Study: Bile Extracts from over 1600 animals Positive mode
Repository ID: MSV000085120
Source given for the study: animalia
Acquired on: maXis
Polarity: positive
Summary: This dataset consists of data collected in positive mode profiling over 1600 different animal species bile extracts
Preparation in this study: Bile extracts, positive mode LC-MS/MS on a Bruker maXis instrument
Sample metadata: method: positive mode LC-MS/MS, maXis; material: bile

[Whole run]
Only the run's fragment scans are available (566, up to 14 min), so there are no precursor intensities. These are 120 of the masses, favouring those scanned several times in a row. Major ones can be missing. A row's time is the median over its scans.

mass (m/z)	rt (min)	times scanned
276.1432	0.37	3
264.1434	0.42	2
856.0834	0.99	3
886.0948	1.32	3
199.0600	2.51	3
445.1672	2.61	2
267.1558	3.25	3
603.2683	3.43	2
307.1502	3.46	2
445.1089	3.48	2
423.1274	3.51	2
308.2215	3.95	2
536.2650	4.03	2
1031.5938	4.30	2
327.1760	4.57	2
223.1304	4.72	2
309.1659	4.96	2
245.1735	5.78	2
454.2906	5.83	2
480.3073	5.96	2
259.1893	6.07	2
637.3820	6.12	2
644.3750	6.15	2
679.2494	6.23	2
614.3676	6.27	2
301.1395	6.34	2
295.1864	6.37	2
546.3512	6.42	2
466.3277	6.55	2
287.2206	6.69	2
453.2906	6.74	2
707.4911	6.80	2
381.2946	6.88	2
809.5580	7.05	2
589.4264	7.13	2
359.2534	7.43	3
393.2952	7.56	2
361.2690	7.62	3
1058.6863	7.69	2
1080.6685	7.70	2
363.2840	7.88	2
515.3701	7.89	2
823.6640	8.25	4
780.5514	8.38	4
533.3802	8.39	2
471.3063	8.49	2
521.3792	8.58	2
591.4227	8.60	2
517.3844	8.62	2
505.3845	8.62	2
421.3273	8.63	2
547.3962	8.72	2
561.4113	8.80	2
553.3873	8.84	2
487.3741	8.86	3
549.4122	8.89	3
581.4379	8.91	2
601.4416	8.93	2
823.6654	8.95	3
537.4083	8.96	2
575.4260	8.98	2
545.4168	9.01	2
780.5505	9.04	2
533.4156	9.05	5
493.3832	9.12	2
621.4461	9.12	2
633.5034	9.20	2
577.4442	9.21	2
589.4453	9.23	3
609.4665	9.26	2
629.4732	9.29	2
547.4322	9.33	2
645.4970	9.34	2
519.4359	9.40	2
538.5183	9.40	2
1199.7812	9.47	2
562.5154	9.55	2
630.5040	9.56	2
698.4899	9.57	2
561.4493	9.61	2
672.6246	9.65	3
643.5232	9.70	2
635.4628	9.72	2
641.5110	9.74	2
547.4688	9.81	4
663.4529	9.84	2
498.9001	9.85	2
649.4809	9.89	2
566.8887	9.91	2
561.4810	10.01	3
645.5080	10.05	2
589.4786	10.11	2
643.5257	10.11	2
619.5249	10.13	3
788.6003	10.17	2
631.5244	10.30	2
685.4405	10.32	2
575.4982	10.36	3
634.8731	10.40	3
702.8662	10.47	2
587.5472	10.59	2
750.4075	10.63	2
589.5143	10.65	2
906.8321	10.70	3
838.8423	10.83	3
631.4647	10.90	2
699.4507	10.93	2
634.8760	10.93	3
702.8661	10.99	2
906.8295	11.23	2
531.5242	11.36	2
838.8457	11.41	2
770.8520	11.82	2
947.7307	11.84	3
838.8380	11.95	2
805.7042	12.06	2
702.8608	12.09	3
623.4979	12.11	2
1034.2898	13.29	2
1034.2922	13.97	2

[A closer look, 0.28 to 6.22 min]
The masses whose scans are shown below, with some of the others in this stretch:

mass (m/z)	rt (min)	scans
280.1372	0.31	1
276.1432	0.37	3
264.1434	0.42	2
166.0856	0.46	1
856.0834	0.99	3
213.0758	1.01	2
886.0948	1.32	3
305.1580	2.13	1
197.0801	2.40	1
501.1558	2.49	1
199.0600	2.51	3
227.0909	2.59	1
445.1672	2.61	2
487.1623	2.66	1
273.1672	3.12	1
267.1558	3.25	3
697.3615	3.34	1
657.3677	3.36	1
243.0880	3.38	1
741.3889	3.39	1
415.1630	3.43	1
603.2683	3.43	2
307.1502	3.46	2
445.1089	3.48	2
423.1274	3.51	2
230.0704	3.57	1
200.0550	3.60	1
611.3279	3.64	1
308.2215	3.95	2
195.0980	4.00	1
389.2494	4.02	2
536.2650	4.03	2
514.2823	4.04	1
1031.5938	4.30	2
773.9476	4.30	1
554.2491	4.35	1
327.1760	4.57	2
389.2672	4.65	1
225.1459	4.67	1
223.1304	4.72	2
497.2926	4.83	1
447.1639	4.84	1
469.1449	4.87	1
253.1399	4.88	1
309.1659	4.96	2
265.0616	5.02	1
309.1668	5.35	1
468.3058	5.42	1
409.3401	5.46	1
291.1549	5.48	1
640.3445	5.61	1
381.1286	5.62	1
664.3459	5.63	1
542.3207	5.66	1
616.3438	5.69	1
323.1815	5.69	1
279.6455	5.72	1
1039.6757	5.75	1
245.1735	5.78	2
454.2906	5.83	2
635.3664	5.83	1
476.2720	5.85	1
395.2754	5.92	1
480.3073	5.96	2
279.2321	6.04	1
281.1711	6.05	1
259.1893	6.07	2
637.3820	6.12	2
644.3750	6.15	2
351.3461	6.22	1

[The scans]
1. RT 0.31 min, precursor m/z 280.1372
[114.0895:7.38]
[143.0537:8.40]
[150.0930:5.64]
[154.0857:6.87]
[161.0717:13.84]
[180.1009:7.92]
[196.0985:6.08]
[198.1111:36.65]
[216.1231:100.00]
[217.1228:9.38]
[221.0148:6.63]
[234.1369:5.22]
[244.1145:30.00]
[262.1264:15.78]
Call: Ion C11H22NO7+, likely [M+H]+ of C11H21NO7; structure open. (p = 0.96). Likely class: Carboxylic acids and derivatives.
Peak assignments:
m/z 114.0895 C6H12NO+
m/z 154.0857 C8H12NO2+
m/z 180.1009 C10H14NO2+
m/z 198.1111 C10H16NO3+
m/z 216.1231 C10H18NO4+ (loss of CH2O2 + H2O)
m/z 262.1264 C11H20NO6+ (loss of H2O)
Chance of each structure for C11H21NO7 [M+H]+:
0.22 CC(C)C(NCC(=O)C(O)C(O)C(O)CO)C(=O)O
0.20 N-(1-Deoxy-1-fructosyl)valine, CC(C)C(NCC1(O)OC(CO)C(O)C1O)C(=O)O
0.19 N-(1-deoxy-fructopyranos-1-yl)-valine betaine, CC(C)C(NCC1(O)OCC(O)C(O)C1O)C(=O)O
0.08 CC(C)C(NC(C=O)C(O)C(O)C(O)CO)C(=O)O
0.31 something else

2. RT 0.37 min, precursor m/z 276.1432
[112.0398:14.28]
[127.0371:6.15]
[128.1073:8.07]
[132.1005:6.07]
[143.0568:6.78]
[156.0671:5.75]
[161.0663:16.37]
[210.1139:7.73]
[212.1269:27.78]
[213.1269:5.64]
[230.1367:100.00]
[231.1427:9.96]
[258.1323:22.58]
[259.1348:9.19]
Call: Ion formula C12H22NO6+; adduct and structure open. (p = 1.00). Likely class: Carboxylic acids and derivatives.
Peak assignments:
m/z 112.0398 C5H6NO2+
m/z 127.0371 C6H7O3+
m/z 128.1073 C7H14NO+
m/z 132.1005 C6H14NO2+
m/z 212.1269 C11H18NO3+ (loss of CH2O2 + H2O)
m/z 230.1367 C11H20NO4+ (loss of CH2O2)
m/z 258.1323 C12H20NO5+ (loss of H2O)
Chance of each structure for C12H23NO7 [M+H-H2O]+:
0.17 CC(C)CC(NCC(=O)C(O)C(O)C(O)CO)C(=O)O
0.16 CC(C)CC(NC(C=O)C(O)C(O)C(O)CO)C(=O)O
0.67 something else

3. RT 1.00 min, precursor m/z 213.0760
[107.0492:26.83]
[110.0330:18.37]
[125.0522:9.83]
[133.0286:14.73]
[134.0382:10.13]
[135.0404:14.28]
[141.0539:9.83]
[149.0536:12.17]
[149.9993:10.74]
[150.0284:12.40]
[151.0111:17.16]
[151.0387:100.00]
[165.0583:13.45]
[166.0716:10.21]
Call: Ion formula probably C10H13O5+. (p = 0.65).
Peak assignments:
m/z 107.0492 C7H7O+
m/z 133.0286 C8H5O2+
m/z 141.0539 C7H9O3+ (loss of C3H4O2)
m/z 151.0387 C8H7O3+ (loss of C2H6O2)

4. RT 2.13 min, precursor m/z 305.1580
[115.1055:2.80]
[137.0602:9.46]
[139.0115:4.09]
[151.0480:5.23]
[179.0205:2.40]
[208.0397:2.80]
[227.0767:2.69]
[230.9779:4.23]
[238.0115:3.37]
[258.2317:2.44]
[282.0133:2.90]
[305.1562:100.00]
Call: Ion formula probably C12H26NaO7+. Another ion of the same compound would help confirm this.

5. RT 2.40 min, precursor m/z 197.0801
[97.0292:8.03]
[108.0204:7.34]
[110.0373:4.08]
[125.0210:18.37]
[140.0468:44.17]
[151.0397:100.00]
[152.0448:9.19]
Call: Ion C10H13O4+, likely [M+H]+ of C10H12O4; structure open. (p = 0.95).
Peak assignments:
m/z 97.0292 C5H5O2+
m/z 151.0397 C8H7O3+ (loss of C2H6O)
Chance of each structure for C10H12O4 [M+H]+:
0.04 beta-Hydroxypropiovanillone, COc1cc(C(=O)CCO)ccc1O
0.04 3',5'-Dimethoxy-4'-hydroxyacetophenone, COc1cc(C(C)=O)cc(OC)c1O
0.03 Ethyl vanillate, CCOC(=O)c1ccc(O)c(OC)c1
0.89 something else

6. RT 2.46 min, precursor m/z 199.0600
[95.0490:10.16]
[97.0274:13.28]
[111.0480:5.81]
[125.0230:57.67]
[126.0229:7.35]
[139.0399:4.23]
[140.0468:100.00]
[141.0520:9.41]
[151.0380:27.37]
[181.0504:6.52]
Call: [M+H]+ of C9H10O5. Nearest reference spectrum Syringic acid, COc1cc(C(=O)O)cc(OC)c1O; the fit is partial, so an isomer is as likely.
Peak assignments:
m/z 95.0490 C6H7O+
m/z 97.0274 C5H5O2+
m/z 125.0230 C6H5O3+ (loss of C3H6O2)
m/z 181.0504 C9H9O4+ (loss of H2O)

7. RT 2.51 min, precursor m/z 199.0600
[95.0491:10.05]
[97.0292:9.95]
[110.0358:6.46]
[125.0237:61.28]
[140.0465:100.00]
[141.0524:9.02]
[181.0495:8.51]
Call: Formula C9H10O5, ion [M+H]+. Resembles Syringic acid (COc1cc(C(=O)O)cc(OC)c1O) but not peak for peak; possibly an isomer.
Peak assignments:
m/z 95.0491 C6H7O+
m/z 97.0292 C5H5O2+
m/z 125.0237 C6H5O3+ (loss of C3H6O2)
m/z 181.0495 C9H9O4+ (loss of H2O)

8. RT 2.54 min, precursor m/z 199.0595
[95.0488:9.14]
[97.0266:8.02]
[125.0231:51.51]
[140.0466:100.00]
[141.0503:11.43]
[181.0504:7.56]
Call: [M+H]+ of C9H10O5. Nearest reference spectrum Syringic acid, COc1cc(C(=O)O)cc(OC)c1O; the fit is partial, so an isomer is as likely.
Peak assignments:
m/z 125.0231 C6H5O3+ (loss of C3H6O2)
m/z 181.0504 C9H9O4+ (loss of H2O)

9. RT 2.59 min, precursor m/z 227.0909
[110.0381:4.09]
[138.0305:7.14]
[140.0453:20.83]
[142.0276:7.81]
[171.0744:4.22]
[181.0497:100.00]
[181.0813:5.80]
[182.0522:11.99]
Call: Ion C11H15O5+, likely [M+H]+ of C11H14O5; structure open. (p = 0.93).
Peak assignments:
m/z 181.0497 C9H9O4+ (loss of C2H6O)
Chance of each structure for C11H14O5 [M+H]+:
0.49 COc1cc(C(=O)CCO)cc(OC)c1O
0.04 3-hydroxy-1-(3-hydroxy-4,5-dimethoxyphenyl)propan-1-one, COc1cc(C(=O)CCO)cc(O)c1OC
0.47 something else

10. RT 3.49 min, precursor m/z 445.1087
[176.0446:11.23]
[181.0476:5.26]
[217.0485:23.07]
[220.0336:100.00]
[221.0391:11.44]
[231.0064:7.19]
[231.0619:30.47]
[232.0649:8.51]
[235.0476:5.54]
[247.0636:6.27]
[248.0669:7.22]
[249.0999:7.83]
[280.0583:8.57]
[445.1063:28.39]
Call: Ion C20H22NaO10+, likely [M+Na]+ of C20H22O10; structure open. Another ion of the same compound would help confirm this. (p = 0.91).
Peak assignments:
m/z 231.0619 C11H12NaO4+
m/z 247.0636 C6H15O10+
m/z 445.1063 precursor

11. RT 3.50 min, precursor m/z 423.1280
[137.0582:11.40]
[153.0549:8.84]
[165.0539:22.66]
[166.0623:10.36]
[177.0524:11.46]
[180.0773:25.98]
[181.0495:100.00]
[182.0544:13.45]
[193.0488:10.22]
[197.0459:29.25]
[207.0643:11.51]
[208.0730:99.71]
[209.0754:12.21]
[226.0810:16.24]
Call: Appears at about the same time as scan 10, and together they fit one molecule, C20H22O10, as [M+Na]+ there and [M+H]+ here. The ion is then C20H23O10+.
Peak assignments:
m/z 137.0582 C8H9O2+
m/z 153.0549 C8H9O3+
m/z 165.0539 C9H9O3+
m/z 177.0524 C10H9O3+
m/z 181.0495 C9H9O4+
m/z 193.0488 C10H9O4+
m/z 207.0643 C11H11O4+
Chance of each structure for C20H22O10 [M+H]+:
0.47 COc1cc(C(=O)C(CO)Oc2c(OC)cc(C(=O)O)cc2OC)cc(OC)c1O
0.53 something else

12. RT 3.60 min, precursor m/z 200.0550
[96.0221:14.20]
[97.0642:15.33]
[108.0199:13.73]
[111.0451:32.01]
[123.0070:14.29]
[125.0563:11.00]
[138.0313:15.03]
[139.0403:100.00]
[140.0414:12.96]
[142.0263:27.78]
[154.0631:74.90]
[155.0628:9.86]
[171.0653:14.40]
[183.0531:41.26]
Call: Ion formula C8H10NO5+; adduct and structure open.

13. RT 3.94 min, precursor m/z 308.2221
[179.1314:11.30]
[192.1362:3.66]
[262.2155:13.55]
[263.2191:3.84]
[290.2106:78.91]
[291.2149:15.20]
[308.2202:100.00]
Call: Ion C18H30NO3+, likely [M+H]+ of C18H29NO3; structure open. (p = 1.00). Likely class: Pyridines and derivatives.
Peak assignments:
m/z 192.1362 C12H18NO+
m/z 262.2155 C17H28NO+ (loss of CH2O2)
m/z 290.2106 C18H28NO2+ (loss of H2O)
m/z 308.2202 precursor

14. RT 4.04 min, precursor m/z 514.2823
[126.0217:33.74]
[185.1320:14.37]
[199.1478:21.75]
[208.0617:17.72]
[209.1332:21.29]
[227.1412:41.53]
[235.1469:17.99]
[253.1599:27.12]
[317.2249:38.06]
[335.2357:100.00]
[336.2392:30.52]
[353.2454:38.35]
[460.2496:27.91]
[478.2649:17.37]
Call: Tentatively 7-oxo-taurodeoxycholate, CC(CCC(=O)NCCS(=O)(=O)O)C1CCC2C3C(=O)CC4CC(O)CCC4(C)C3CC(O)C12C (C26H43NO7S, [M+H]+). (p = 0.70). Likely class: Steroids and steroid derivatives.
Peak assignments:
m/z 126.0217 C2H8NO3S+
m/z 185.1320 C14H17+
m/z 199.1478 C15H19+
m/z 209.1332 C16H17+
m/z 227.1412 C16H19O+
m/z 235.1469 C18H19+
m/z 317.2249 C24H29+
m/z 335.2357 C24H31O+
m/z 353.2454 C24H33O2+
m/z 460.2496 C26H38NO4S+ (loss of 3 H2O)
m/z 478.2649 C26H40NO5S+ (loss of 2 H2O)
Chance of each structure for C26H43NO7S [M+H]+:
0.70 7-oxo-taurodeoxycholate, CC(CCC(=O)NCCS(=O)(=O)O)C1CCC2C3C(=O)CC4CC(O)CCC4(C)C3CC(O)C12C
0.30 something else

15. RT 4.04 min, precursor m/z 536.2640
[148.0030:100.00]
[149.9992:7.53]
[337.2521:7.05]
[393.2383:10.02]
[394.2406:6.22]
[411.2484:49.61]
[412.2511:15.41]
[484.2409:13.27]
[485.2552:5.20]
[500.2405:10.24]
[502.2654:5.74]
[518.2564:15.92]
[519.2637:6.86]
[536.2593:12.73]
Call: Elutes with scan 14, and together they fit one molecule, C26H43NO7S, as [M+H]+ there and [M+Na]+ here. The ion is then C26H43NNaO7S+.
Peak assignments:
m/z 411.2484 C24H36NaO4+
m/z 518.2564 C26H41NNaO6S+ (loss of H2O)
m/z 536.2593 precursor
Chance of each structure for C26H43NO7S [M+Na]+:
0.07 CC(CCC(=O)NCCS(=O)(=O)O)C1CCC2C3C(OO)C=C4CC(O)CCC4(C)C3CCC12C (in silico)
0.04 CC(CCC(=O)NCCS(=O)(=O)O)C1C=CC2C3C(O)C(O)C4CC(O)CCC4(C)C3CCC12C (in silico)
0.04 CC(CCC(=O)NCCS(=O)(=O)O)C1CCC2C3C(O)C=C4CC(O)CCC4(C)C3CC(O)C12C (in silico)
0.85 something else

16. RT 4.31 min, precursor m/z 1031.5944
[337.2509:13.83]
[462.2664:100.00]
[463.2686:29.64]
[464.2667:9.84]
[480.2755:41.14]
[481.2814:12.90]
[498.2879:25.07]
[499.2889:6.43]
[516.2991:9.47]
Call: Ion formula C52H91N2O14S2+; adduct and structure open. (p = 1.00)

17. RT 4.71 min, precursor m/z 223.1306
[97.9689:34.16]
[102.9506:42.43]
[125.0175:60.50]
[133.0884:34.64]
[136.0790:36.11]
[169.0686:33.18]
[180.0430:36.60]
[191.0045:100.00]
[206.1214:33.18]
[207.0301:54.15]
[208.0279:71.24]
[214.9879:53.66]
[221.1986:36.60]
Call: Ion formula C13H19O3+; adduct and structure open. This scan alone may not settle the call. Much of the strong signal is not assigned to this ion.

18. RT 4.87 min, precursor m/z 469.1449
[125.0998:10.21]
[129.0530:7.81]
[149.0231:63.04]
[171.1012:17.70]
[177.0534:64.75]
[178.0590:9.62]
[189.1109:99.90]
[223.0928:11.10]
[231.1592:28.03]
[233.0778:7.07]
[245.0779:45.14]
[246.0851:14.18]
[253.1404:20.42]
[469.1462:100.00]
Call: Ranked ion formulas (unconfirmed): C20H25N2O11+, score 0.21.

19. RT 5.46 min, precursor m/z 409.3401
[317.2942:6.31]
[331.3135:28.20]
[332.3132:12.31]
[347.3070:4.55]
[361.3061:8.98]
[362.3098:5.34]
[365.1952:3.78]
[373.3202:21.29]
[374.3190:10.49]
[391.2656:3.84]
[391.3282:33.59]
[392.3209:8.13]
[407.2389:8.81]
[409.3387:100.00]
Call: Ion formula probably C24H45N2O3+. This scan alone may not settle the call.

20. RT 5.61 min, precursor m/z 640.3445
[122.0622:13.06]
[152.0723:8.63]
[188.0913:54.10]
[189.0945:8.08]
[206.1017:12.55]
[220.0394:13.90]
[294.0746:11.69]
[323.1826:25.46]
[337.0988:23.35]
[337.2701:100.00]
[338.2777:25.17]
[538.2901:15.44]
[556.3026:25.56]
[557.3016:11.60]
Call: Ion C29H55NO12P+, likely [M+H]+ of C29H54NO12P; structure open. (p = 0.94).
Peak assignments:
m/z 188.0913 C8H14NO4+
m/z 206.1017 C8H16NO5+
m/z 323.1826 C18H27O5+
m/z 337.2701 C21H37O3+
m/z 338.2777 C17H41NO3P+
m/z 538.2901 C28H45NO7P+
m/z 556.3026 C28H47NO8P+
m/z 557.3016 C25H50O11P+ (loss of C4H5NO)
Chance of each structure for C29H54NO12P [M+H]+:
0.44 CCCCCC=CCC=CCCCCCCCC(=O)OCC(O)COP(=O)(O)OCCNCC1(O)OCC(O)C(O)C1O
0.27 CCCCCC=CCC=CCCCCCCCC(=O)OC(CO)COP(=O)(O)OCCNCC1(O)OCC(O)C(O)C1O
0.06 Hexosyl LPE 18:2, CCCCCC=CCC=CCCCCCCCC(=O)OC(CO)COP(=O)(O)OCCNC1OC(CO)C(O)C(O)C1O
0.23 something else

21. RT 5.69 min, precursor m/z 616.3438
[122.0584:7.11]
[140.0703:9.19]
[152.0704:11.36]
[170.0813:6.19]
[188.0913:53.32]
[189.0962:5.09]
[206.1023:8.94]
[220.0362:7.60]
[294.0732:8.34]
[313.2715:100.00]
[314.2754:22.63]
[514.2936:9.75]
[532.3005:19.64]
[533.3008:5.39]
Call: Ion C27H55NO12P+, likely [M+H]+ of C27H54NO12P; structure open. (p = 0.91).
Peak assignments:
m/z 122.0584 C7H8NO+
m/z 140.0703 C7H10NO2+
m/z 152.0704 C8H10NO2+
m/z 170.0813 C8H12NO3+
m/z 188.0913 C8H14NO4+
m/z 206.1023 C8H16NO5+
m/z 220.0362 C7H11NO5P+
m/z 313.2715 C19H37O3+
m/z 514.2936 C26H45NO7P+
m/z 532.3005 C26H47NO8P+
Chance of each structure for C27H54NO12P [M+H]+:
0.41 CCCCCCCCCCCCCCCC(=O)OCC(O)COP(=O)(O)OCCNCC1(O)OCC(O)C(O)C1O
0.13 CCCCCCCCCCCCCCCC(=O)OC(CO)COP(=O)(O)OCCNCC1(O)OCC(O)C(O)C1O
0.46 something else

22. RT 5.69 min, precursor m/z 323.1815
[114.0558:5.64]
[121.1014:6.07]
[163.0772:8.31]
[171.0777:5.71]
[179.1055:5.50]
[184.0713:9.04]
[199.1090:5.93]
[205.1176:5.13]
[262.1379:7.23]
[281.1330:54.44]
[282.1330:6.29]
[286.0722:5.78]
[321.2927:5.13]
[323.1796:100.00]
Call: Losses from the precursor: C3H6 to 281.1330. Fragments with one fitting formula: 121.1014 C9H13+, 114.0558 C5H8NO2+.

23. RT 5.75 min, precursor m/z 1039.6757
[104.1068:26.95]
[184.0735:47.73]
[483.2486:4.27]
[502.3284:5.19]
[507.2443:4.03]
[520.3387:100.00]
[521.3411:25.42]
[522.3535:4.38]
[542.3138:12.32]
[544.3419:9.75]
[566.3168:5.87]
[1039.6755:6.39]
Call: Ion formula probably C52H101N2O14P2+. Much of the strong signal is not assigned to this ion.

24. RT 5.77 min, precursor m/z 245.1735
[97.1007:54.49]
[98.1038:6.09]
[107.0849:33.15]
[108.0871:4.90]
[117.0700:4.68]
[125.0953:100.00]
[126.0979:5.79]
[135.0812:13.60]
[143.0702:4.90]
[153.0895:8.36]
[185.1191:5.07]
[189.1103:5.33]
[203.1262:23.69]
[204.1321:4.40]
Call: Ion C13H25O4+, likely [M+H]+ of C13H24O4; structure open. (p = 0.84).
Peak assignments:
m/z 97.1007 C7H13+
m/z 107.0849 C8H11+
m/z 117.0700 C9H9+
m/z 125.0953 C8H13O+
m/z 143.0702 C7H11O3+
m/z 189.1103 C9H17O4+ (loss of C4H8)
m/z 203.1262 C10H19O4+ (loss of C3H6)
Chance of each structure for C13H24O4 [M+H]+:
0.05 9-butoxy-9-oxononanoic acid, CCCCOC(=O)CCCCCCCC(=O)O (in silico)
0.05 1-O-methyl 9-O-propyl nonanedioate, CCCOC(=O)CCCCCCCC(=O)OC
0.03 Diethyl azelate, CCOC(=O)CCCCCCCC(=O)OCC
0.87 something else

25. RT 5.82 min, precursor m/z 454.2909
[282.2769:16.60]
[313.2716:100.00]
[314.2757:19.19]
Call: lysophosphatidylethanolamine; LPE 16:0; C21H44NO7P; [M+H]+.
Peak assignments:
m/z 282.2769 C18H36NO+
m/z 313.2716 C19H37O3+

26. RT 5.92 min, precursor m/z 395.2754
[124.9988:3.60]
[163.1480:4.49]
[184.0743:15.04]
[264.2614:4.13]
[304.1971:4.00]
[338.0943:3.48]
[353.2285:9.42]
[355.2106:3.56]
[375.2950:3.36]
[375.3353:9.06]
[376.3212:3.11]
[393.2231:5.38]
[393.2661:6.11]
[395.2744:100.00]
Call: Losses from the precursor: C3H6 to 353.2285. Fragments with one fitting formula: 163.1480 C12H19+.

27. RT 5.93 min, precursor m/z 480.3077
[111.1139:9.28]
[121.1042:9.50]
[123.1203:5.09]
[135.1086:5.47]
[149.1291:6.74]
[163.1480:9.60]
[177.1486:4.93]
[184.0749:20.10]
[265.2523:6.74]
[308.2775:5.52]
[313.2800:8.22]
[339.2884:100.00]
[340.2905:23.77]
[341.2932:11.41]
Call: Ion formula C23H47NO7P+; adduct and structure open. (p = 0.99).
Peak assignments:
m/z 163.1480 C12H19+
m/z 177.1486 C9H21O3+
m/z 184.0749 C12H10NO+
m/z 265.2523 C18H33O+
m/z 339.2884 C21H39O3+

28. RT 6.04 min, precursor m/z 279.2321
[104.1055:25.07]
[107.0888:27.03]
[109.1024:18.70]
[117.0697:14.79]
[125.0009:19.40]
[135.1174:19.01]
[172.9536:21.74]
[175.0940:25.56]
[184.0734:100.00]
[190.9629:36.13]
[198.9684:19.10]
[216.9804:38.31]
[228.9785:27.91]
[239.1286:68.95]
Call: Fragments with one fitting formula: 135.1174 C10H15+.

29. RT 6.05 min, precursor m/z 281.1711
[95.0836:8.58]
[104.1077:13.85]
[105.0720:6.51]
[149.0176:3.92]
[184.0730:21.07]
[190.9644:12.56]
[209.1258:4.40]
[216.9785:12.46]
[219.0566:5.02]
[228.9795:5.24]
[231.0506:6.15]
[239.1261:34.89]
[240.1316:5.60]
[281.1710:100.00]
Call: Fragments with one fitting formula: 104.1077 C5H14NO+. Often a marker: 104.1077 (choline); isomers are possible.

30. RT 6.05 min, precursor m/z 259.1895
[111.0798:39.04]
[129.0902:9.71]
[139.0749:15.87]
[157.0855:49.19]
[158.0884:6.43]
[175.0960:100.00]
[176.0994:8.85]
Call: Ion C14H27O4+, likely [M+H]+ of C14H26O4; structure open. (p = 0.97). Likely class: Fatty Acyls.
Peak assignments:
m/z 111.0798 C7H11O+
m/z 129.0902 C7H13O2+
m/z 139.0749 C8H11O2+
m/z 157.0855 C8H13O3+
m/z 175.0960 C8H15O4+ (loss of C6H12)

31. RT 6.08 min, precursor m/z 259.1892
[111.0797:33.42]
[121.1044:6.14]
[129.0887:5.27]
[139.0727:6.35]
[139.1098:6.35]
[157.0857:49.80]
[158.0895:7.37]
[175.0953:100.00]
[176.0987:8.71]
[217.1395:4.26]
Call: Ranked ion formulas (unconfirmed): C14H27O4+, score 0.55. The first would be C14H26O4 as [M+H]+. Under C14H27O4+: peaks explained: 175.0953 C8H15O4+, 157.0857 C8H13O3+, 111.0797 C7H11O+.

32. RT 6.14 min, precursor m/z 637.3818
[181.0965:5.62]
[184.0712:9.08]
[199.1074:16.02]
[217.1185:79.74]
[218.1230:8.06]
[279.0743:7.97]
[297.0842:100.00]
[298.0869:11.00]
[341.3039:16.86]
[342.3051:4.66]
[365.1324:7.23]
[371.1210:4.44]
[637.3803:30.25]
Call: Ranked ion formulas (unconfirmed): C32H53N4O9+, score 0.18.

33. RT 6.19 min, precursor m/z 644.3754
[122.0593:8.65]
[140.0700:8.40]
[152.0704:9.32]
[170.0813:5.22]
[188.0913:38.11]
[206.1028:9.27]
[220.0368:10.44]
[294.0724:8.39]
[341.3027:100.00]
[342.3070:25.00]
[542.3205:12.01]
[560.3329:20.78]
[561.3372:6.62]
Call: Ion C29H59NO12P+, likely [M+H]+ of C29H58NO12P; structure open. (p = 0.95). Likely class: Glycerophospholipids.
Peak assignments:
m/z 122.0593 C7H8NO+
m/z 140.0700 C7H10NO2+
m/z 152.0704 C8H10NO2+
m/z 170.0813 C8H12NO3+
m/z 188.0913 C8H14NO4+
m/z 206.1028 C8H16NO5+
m/z 341.3027 C21H41O3+
m/z 560.3329 C28H51NO8P+
Chance of each structure for C29H58NO12P [M+H]+:
0.32 CCCCCCCCCCCCCCCCCC(=O)OCC(O)COP(=O)(O)OCCNCC1(O)OCC(O)C(O)C1O
0.17 CCCCCCCCCCCCCCCCCC(=O)OC(CO)COP(=O)(O)OCCNCC1(O)OCC(O)C(O)C1O
0.51 something else

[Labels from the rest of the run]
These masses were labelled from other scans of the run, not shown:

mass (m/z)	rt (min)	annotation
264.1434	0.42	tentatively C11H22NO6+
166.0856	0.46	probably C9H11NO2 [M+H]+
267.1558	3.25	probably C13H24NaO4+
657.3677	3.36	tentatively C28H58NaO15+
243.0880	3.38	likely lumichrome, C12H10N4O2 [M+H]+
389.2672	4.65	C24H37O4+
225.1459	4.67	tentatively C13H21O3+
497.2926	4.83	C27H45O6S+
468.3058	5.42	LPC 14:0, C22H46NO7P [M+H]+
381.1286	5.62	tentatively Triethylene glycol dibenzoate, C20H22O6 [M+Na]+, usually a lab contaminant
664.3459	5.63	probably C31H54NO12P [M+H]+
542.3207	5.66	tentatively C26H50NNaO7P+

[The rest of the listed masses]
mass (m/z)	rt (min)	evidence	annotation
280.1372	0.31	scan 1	probably C11H21NO7 [M+H]+
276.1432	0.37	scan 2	C12H22NO6+
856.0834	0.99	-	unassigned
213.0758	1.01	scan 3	tentatively C10H13O5+
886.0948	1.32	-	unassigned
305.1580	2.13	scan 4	tentatively C12H26NaO7+
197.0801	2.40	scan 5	probably C10H12O4 [M+H]+
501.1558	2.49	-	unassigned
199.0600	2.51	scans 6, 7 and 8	tentatively Syringic acid or an isomer, C9H10O5 [M+H]+
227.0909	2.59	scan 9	probably C11H14O5 [M+H]+
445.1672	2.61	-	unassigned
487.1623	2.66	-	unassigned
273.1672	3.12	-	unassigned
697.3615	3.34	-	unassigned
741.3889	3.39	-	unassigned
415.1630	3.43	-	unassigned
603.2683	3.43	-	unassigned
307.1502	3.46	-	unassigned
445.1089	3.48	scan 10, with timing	probably [M+Na]+ of the molecule that gives 423.1274 (C20H22O10)
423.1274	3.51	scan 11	probably C20H22O10 [M+H]+
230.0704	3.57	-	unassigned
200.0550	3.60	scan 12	probably C8H10NO5+
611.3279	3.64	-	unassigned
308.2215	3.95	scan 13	probably C18H29NO3 [M+H]+
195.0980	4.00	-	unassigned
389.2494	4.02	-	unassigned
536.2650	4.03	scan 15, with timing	probably [M+Na]+ of the molecule that gives 514.2823 (tentatively 7-oxo-taurodeoxycholate)
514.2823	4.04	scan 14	tentatively 7-oxo-taurodeoxycholate, C26H43NO7S [M+H]+
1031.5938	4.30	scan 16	C52H91N2O14S2+
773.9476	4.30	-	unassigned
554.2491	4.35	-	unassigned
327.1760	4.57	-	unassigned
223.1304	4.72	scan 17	probably C13H19O3+ (the spectrum may be mixed)
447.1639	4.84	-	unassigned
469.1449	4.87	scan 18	unassigned
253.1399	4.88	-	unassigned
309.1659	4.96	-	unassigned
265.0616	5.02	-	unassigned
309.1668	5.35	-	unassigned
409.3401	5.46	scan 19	tentatively C24H45N2O3+
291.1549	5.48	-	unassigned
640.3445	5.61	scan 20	probably C29H54NO12P [M+H]+
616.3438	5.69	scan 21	probably C27H54NO12P [M+H]+
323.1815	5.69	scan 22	unassigned
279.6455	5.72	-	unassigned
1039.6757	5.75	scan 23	tentatively C52H101N2O14P2+ (the spectrum may be mixed)
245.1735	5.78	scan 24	probably C13H24O4 [M+H]+
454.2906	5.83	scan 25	LPE 16:0, C21H44NO7P [M+H]+
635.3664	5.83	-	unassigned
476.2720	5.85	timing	probably [M+Na]+ of the molecule that gives 454.2906 (LPE 16:0)
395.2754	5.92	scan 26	unassigned
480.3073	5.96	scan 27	C23H47NO7P+
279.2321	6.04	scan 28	unassigned
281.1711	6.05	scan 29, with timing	probably [M+Na]+ of the molecule that gives 259.1893 (C14H26O4)
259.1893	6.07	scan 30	probably C14H26O4 [M+H]+
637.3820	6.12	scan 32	unassigned
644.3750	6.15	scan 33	probably C29H58NO12P [M+H]+
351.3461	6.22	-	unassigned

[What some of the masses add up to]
- At 3.51 min, 2 masses probably come from one molecule, C20H22O10: 423.1274 [M+H]+ and 445.1089 [M+Na]+.
- At 4.04 min, 2 masses probably come from one molecule, tentatively 7-oxo-taurodeoxycholate (C26H43NO7S): 514.2823 [M+H]+ and 536.2650 [M+Na]+.
- At 5.83 min, 2 masses probably come from one molecule, LPE 16:0 (C21H44NO7P): 454.2906 [M+H]+ and 476.2720 [M+Na]+.
- At 6.07 min, 2 masses probably come from one molecule, C14H26O4: 259.1893 [M+H]+ and 281.1711 [M+Na]+.